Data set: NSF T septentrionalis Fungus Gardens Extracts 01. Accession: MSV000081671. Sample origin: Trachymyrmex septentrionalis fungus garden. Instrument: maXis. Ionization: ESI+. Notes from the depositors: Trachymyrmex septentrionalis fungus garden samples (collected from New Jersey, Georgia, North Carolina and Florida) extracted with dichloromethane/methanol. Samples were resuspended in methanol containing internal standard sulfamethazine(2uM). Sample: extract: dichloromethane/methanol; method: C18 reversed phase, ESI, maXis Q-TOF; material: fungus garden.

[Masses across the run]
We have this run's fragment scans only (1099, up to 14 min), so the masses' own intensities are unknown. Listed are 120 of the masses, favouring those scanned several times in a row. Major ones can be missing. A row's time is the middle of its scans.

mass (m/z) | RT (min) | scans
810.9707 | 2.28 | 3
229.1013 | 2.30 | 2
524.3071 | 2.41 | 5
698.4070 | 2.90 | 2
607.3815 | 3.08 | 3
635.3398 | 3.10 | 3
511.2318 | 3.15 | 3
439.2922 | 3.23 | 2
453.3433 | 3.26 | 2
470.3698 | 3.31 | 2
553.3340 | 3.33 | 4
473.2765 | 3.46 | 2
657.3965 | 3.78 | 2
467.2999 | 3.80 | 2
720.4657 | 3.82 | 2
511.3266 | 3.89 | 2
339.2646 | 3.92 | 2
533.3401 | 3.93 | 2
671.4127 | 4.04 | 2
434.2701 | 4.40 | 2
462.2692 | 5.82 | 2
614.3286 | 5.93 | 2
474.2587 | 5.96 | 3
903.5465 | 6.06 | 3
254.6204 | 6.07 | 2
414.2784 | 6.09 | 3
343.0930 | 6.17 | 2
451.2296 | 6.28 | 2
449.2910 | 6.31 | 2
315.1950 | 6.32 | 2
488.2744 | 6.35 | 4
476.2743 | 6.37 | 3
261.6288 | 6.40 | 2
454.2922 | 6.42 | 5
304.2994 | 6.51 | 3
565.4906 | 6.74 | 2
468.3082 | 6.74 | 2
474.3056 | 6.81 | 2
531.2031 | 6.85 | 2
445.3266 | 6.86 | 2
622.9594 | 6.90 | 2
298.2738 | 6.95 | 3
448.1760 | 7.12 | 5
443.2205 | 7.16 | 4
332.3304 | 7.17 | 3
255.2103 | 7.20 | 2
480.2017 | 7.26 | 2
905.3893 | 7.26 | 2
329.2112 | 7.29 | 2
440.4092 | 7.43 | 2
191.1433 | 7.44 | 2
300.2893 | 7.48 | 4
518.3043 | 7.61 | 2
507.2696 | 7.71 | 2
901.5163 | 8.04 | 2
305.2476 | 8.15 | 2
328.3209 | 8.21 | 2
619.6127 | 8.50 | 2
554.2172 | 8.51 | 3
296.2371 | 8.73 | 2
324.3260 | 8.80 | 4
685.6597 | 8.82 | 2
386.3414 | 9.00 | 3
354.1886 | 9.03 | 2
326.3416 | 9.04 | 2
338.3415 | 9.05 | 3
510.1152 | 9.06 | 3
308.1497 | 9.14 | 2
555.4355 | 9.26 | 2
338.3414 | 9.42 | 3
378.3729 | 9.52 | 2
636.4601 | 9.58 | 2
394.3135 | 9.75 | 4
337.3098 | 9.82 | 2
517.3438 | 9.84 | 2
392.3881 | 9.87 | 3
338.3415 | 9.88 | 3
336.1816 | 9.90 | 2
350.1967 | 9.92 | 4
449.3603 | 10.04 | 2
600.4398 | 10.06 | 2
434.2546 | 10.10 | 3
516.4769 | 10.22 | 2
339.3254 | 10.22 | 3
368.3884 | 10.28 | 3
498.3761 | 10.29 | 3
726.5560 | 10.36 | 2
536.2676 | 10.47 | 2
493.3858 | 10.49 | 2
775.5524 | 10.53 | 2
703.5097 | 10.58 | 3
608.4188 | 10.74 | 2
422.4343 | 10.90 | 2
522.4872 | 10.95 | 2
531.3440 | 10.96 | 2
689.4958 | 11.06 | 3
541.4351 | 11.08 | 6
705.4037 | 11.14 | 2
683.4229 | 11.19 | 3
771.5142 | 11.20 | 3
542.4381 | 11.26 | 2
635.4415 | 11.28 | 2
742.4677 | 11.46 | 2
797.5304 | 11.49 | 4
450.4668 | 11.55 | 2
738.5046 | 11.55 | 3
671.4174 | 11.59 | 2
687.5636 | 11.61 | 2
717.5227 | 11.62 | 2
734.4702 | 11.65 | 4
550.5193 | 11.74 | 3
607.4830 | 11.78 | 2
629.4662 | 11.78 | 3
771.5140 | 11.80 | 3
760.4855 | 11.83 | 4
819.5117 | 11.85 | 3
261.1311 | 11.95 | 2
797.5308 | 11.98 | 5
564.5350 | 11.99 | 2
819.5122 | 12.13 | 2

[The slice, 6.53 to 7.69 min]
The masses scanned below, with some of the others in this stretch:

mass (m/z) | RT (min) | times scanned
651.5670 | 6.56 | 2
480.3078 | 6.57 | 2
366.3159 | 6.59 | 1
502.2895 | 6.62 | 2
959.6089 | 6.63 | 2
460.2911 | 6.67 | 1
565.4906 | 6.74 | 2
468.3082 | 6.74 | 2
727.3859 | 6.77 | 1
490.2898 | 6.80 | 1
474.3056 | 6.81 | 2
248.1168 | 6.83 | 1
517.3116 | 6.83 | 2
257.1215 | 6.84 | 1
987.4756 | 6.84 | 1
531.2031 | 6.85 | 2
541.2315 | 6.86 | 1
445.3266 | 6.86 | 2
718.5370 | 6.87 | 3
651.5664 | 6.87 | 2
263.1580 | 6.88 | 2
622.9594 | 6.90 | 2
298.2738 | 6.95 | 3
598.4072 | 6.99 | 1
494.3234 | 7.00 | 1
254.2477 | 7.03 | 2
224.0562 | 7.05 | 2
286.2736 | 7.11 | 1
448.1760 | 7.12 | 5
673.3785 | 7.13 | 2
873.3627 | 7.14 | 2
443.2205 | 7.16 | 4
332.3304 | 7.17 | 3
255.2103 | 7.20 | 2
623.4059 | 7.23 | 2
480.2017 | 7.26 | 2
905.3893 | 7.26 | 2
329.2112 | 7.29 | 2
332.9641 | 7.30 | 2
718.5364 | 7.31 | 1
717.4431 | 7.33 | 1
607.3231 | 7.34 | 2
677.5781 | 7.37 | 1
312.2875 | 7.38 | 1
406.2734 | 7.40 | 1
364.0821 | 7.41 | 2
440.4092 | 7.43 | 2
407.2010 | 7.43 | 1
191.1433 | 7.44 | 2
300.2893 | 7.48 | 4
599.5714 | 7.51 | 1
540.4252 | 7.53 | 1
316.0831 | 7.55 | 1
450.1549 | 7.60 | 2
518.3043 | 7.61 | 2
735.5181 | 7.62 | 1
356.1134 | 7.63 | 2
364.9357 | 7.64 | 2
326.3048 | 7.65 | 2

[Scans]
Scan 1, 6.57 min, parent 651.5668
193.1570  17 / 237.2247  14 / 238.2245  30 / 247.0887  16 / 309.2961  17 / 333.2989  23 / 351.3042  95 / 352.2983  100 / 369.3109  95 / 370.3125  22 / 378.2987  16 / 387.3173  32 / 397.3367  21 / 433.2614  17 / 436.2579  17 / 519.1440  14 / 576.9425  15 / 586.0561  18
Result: Ion formula probably C39H75N2O5+.

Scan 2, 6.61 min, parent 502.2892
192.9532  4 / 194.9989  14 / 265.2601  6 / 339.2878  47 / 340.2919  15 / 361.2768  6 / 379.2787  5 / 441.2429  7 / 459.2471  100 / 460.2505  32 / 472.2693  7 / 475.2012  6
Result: C23H46NNaO7P+; most likely C23H46NO7P as [M+Na]+. No structure assigned. Likely class: Glycerophospholipids.
Peaks:
  m/z 459.2471 C21H41NaO7P+ (loss of C2H5N)

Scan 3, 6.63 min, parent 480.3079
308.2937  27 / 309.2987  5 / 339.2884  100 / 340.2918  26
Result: Elutes with scan 2, and together they fit one molecule, C23H46NO7P, as [M+Na]+ there and [M+H]+ here. lysophosphatidylethanolamine; LPE 18:1; C23H46NO7P; [M+H]+. Double-bond position and branching are not determined.
Peaks:
  m/z 308.2937 C20H38NO+ (loss of C3H9O6P)
  m/z 339.2884 C21H39O3+ (loss of C2H8NO4P)

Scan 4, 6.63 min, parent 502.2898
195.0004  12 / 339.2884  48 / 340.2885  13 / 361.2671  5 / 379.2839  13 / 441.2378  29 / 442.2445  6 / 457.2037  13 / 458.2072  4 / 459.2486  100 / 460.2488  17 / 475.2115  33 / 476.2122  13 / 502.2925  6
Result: Comes out with scan 3, and together they fit one molecule, C23H46NO7P, as [M+H]+ there and [M+Na]+ here. The ion is then C23H46NNaO7P+.
Peaks:
  m/z 339.2884 C21H39O3+ (loss of C2H7NNaO4P)
  m/z 441.2378 C21H39NaO6P+ (loss of C2H7NO)
  m/z 459.2486 C21H41NaO7P+ (loss of C2H5N)
  m/z 502.2925 precursor

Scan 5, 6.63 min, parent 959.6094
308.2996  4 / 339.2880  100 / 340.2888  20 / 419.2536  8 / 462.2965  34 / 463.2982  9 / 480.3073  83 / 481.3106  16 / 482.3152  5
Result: Appears at about the same time as scan 3, and the two masses fit one molecule, C23H46NO7P, as [M+H]+ there and [2M+H]+ here. That would make the ion C46H93N2O14P2+.
Peaks:
  m/z 339.2880 C21H39O3+
  m/z 462.2965 C23H45NO6P+
  m/z 480.3073 C23H47NO7P+

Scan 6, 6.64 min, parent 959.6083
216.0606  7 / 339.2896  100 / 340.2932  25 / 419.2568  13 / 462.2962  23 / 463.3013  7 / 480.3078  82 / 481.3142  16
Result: Appears at about the same time as scan 3, and together they fit one molecule, C23H46NO7P, as [M+H]+ there and [2M+H]+ here. So this ion is probably C46H93N2O14P2+.
Peaks:
  m/z 339.2896 C21H39O3+
  m/z 462.2962 C23H45NO6P+
  m/z 480.3078 C23H47NO7P+

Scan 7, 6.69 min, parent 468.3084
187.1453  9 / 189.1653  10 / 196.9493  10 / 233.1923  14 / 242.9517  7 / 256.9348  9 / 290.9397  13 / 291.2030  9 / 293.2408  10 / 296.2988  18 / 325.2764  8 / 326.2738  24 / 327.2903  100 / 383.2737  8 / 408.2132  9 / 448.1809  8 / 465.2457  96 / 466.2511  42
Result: [M+H]+ of LPE 17:0, C22H46NO7P (rule-based lipid annotation).
Peaks:
  m/z 327.2903 C20H39O3+ (loss of C2H8NO4P)

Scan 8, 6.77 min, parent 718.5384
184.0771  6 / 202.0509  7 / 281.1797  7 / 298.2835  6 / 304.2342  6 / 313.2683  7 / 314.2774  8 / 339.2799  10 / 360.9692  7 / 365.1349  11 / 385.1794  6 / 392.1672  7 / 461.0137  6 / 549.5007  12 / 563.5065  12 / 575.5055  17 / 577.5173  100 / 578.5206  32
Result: Composition C39H77NO8P+; not identified further. Likely class: Glycerophospholipids.
Peaks:
  m/z 365.1349 C15H26O8P+
  m/z 549.5007 C32H70O4P+ (loss of C7H7NO4)
  m/z 575.5055 C37H67O4+
  m/z 577.5173 C37H69O4+ (loss of C2H8NO4P)

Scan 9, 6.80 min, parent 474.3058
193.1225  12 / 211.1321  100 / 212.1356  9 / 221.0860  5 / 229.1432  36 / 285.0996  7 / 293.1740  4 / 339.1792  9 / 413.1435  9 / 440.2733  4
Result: C24H44NO8+; most likely C24H40O8 as [M+NH4]+. No structure assigned.
Peaks:
  m/z 193.1225 C12H17O2+
  m/z 211.1321 C12H19O3+
  m/z 229.1432 C12H21O4+

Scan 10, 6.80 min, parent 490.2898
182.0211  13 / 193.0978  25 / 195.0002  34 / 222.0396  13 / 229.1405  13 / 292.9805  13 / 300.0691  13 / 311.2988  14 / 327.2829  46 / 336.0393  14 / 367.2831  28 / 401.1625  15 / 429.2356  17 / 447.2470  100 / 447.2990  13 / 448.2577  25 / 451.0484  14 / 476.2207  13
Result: Elutes with scan 7, and the two masses fit one molecule, C22H46NO7P, as [M+H]+ there and [M+Na]+ here. Probably LPE 17:0, C22H46NO7P, as [M+Na]+.

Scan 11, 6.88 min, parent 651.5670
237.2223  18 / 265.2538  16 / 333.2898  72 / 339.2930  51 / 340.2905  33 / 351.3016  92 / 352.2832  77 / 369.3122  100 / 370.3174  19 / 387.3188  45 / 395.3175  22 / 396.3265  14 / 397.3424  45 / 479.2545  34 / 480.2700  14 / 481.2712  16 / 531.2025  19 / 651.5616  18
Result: C39H75N2O5+; most likely C39H74N2O5 as [M+H]+. No structure assigned. Likely class: Carboxylic acids and derivatives. This scan alone may not settle the call.
Peaks:
  m/z 333.2898 C21H37N2O+
  m/z 339.2930 C24H37N+•
  m/z 351.3016 C21H39N2O2+
  m/z 352.2832 C21H38NO3+
  m/z 369.3122 C21H41N2O3+
  m/z 397.3424 C23H45N2O3+
  m/z 651.5616 precursor
Chance of each structure for C39H74N2O5 [M+H]+:
  0.07 CCCCCCCCC=CCCCCCCCC(=O)OC(CCCCCCCCCCCCC)CC(=O)NC(CCCN)C(=O)O (in silico)
  0.06 CCCCCCCCC=CCCCCCCCC(=O)OC(CCCCCCCC)CCCCCCC(=O)NC(CCCN)C(=O)O
  0.87 other

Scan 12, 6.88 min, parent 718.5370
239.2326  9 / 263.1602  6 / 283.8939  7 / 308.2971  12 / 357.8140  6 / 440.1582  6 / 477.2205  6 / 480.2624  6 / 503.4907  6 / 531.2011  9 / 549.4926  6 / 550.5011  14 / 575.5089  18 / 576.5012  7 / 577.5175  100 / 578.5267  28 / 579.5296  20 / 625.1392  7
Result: Fragments are those of a phosphatidylethanolamine. Mass fits PE 34:1, C39H76NO8P, as [M+H]+.
Peaks:
  m/z 577.5175 C37H69O4+ (loss of C2H8NO4P)
  m/z 578.5267 C33H73NO4P+ (loss of C6H4O4)

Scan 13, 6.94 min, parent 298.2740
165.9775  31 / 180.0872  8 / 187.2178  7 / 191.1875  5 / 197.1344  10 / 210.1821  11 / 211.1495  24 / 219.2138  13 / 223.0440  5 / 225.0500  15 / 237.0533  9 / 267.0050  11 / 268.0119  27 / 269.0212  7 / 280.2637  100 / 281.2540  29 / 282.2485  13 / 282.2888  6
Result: Composition C18H36NO2+; not identified further. Some main peaks are unassigned, so the spectrum may be mixed.

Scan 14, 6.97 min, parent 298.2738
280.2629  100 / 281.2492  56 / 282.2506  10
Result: Composition C18H36NO2+; not identified further.
Peaks:
  m/z 280.2629 C18H34NO+ (loss of H2O)

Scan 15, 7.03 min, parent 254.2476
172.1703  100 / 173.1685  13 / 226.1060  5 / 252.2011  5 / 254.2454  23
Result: Composition C16H32NO+; not identified further. This scan alone may not settle the call.
Peaks:
  m/z 172.1703 C10H22NO+ (loss of C6H10)
  m/z 254.2454 precursor
Chance of each structure for C16H31NO [M+H]+:
  0.18 N-cyclohexyldecanamide, CCCCCCCCCC(=O)NC1CCCCC1
  0.82 other

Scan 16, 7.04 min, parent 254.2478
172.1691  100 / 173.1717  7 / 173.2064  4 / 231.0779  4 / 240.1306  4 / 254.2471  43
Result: Composition C16H32NO+; not identified further.
Peaks:
  m/z 172.1691 C10H22NO+ (loss of C6H10)
  m/z 254.2471 precursor
Chance of each structure for C16H31NO [M+H]+:
  0.20 N-cyclohexyldecanamide, CCCCCCCCCC(=O)NC1CCCCC1
  0.80 other

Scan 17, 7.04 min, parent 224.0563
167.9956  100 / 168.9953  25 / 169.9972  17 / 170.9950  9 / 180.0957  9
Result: Composition C11H14NS2+; not identified further. This scan alone may not settle the call. Some main peaks are unassigned, so the spectrum may be mixed.

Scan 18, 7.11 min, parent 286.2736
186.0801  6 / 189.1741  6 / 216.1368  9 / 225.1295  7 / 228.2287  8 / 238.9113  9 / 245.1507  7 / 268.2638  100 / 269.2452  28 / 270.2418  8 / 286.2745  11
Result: Composition C17H36NO2+; not identified further.
Peaks:
  m/z 268.2638 C17H34NO+ (loss of H2O)
  m/z 270.2418 C16H32NO2+ (loss of CH4)
  m/z 286.2745 precursor

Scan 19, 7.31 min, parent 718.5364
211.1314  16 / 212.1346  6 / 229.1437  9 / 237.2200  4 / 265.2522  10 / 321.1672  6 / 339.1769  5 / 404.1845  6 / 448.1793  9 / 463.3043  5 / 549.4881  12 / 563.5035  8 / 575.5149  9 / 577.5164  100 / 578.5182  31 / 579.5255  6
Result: Lipid: PE 34:1 (C39H76NO8P, [M+H]+). Sum composition; the individual chains are not resolved.
Peaks:
  m/z 229.1437 C12H21O4+
  m/z 237.2200 C16H29O+
  m/z 265.2522 C18H33O+
  m/z 549.4881 C35H65O4+ (loss of C4H12NO4P)
  m/z 563.5035 C36H67O4+ (loss of C3H10NO4P)
  m/z 575.5149 C34H72O4P+ (loss of C5H5NO4)
  m/z 577.5164 C37H69O4+ (loss of C2H8NO4P)

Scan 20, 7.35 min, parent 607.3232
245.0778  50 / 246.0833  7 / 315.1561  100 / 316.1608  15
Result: Composition C34H48NaO8+; not identified further. Likely class: Benzene and substituted derivatives.
Peaks:
  m/z 245.0778 C12H14NaO4+
  m/z 315.1561 C17H24NaO4+

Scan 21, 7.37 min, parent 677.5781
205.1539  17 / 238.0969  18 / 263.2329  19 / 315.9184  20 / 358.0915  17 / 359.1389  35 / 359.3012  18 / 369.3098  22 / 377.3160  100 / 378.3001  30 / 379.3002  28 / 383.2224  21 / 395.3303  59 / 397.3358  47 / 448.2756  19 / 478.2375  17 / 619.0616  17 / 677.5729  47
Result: Ion formula probably C41H77N2O5+. This scan alone may not settle the call.

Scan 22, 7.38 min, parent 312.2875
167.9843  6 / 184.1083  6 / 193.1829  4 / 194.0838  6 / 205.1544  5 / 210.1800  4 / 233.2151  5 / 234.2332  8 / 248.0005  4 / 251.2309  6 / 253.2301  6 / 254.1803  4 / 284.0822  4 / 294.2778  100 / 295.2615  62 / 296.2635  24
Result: Ion formula probably C19H38NO2+. This scan alone may not settle the call.
Peaks:
  m/z 294.2778 C19H36NO+ (loss of H2O)
  m/z 295.2615 C19H35O2+ (loss of NH3)

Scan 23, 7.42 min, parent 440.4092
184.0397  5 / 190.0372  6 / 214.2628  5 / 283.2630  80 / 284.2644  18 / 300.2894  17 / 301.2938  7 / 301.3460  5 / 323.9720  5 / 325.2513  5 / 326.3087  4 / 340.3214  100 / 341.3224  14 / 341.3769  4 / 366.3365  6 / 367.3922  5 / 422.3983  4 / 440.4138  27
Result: C27H54NO3+; most likely C27H53NO3 as [M+H]+. No structure assigned.
Peaks:
  m/z 283.2630 C18H35O2+ (loss of C9H19NO)
  m/z 300.2894 C18H38NO2+ (loss of C9H16O)
  m/z 340.3214 C21H42NO2+ (loss of C6H12O)
  m/z 341.3769 C23H49O+ (loss of C4H5NO2)
  m/z 366.3365 C23H44NO2+ (loss of C4H10O)
  m/z 367.3922 C25H51O+ (loss of C2H3NO2)
  m/z 422.3983 C27H52NO2+ (loss of H2O)
  m/z 440.4138 precursor
Chance of each structure for C27H53NO3 [M+H]+:
  0.21 CCCCCCCCCCCCCCCC(=O)OCCN1C(C)(C)CC(O)CC1(C)C (in silico)
  0.79 other

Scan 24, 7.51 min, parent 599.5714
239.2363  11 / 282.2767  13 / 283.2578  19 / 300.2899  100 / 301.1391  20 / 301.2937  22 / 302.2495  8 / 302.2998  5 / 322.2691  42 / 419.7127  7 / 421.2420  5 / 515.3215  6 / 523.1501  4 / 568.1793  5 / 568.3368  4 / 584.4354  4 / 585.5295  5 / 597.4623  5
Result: Ion formula probably C36H75N2O4+.

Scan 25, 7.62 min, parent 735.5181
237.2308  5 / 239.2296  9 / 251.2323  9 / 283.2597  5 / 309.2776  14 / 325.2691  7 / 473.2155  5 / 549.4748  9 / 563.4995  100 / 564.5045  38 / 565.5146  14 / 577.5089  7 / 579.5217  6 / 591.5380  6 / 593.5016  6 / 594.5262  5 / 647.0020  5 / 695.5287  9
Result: Composition C39H76O10P+; not identified further.

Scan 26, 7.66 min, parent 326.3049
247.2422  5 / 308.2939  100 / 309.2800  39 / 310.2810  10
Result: Composition C20H40NO2+; not identified further.
Peaks:
  m/z 247.2422 C18H31+
  m/z 308.2939 C20H38NO+ (loss of H2O)
  m/z 309.2800 C20H37O2+ (loss of NH3)

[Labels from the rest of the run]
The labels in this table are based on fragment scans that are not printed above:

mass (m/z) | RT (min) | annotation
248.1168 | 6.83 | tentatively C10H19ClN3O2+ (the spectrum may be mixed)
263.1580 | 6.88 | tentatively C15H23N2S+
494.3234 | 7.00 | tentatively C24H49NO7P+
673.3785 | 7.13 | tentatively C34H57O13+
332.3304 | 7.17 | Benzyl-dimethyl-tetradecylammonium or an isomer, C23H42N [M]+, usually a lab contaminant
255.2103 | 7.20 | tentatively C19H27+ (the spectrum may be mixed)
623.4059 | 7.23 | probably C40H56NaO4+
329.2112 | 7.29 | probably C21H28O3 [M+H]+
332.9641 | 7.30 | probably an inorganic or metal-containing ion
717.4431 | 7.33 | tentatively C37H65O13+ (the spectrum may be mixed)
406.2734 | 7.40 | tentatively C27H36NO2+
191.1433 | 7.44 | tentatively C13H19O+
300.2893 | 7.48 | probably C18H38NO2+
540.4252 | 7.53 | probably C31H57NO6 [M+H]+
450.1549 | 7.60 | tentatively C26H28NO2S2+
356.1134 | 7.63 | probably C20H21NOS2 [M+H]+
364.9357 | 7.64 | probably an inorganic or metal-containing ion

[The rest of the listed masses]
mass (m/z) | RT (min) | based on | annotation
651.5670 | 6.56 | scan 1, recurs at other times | tentatively C39H75N2O5+ (perhaps background, or a peak's tail)
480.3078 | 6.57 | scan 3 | LPE 18:1, C23H46NO7P [M+H]+
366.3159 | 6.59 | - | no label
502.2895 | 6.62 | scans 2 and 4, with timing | probably [M+Na]+ of the molecule that gives 480.3078 (LPE 18:1)
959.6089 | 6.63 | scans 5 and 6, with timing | probably [2M+H]+ of the molecule that gives 480.3078 (LPE 18:1)
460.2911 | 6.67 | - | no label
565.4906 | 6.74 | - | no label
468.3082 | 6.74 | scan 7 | LPE 17:0, C22H46NO7P [M+H]+
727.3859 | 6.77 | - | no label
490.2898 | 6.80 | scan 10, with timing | probably [M+Na]+ of the molecule that gives 468.3082 (LPE 17:0)
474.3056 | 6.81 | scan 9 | probably C24H40O8 [M+NH4]+
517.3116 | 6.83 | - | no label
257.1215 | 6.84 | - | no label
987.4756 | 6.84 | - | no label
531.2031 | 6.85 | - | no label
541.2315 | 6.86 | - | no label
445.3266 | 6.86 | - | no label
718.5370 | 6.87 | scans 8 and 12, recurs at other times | PE 34:1, C39H76NO8P [M+H]+ (perhaps background, or a peak's tail)
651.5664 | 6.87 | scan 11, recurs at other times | probably C39H74N2O5 [M+H]+ (perhaps background, or a peak's tail)
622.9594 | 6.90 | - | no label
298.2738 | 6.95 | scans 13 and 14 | probably C18H36NO2+ (the spectrum may be mixed)
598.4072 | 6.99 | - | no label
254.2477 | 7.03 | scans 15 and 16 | probably C16H32NO+
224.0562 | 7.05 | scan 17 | probably C11H14NS2+ (the spectrum may be mixed)
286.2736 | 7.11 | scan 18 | C17H36NO2+
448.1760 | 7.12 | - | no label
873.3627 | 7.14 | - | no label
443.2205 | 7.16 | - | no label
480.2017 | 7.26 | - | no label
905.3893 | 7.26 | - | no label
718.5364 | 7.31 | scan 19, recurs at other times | PE 34:1, C39H76NO8P [M+H]+ (perhaps background, or a peak's tail)
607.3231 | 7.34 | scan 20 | C34H48NaO8+
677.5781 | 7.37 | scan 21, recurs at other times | tentatively C41H77N2O5+ (perhaps background, or a peak's tail)
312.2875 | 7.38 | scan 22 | tentatively C19H38NO2+
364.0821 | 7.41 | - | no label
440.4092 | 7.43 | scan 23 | probably C27H53NO3 [M+H]+
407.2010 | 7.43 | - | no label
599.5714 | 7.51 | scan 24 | tentatively C36H75N2O4+
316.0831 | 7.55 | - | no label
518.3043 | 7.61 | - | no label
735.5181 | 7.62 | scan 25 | probably C39H76O10P+
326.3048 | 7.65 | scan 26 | C20H40NO2+

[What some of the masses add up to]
- At 6.57 min, 3 masses probably come from one molecule, LPE 18:1 (C23H46NO7P): 480.3078 [M+H]+, 502.2895 [M+Na]+ and 959.6089 [2M+H]+.
- At 6.74 min, 2 masses probably come from one molecule, LPE 17:0 (C22H46NO7P): 468.3082 [M+H]+ and 490.2898 [M+Na]+.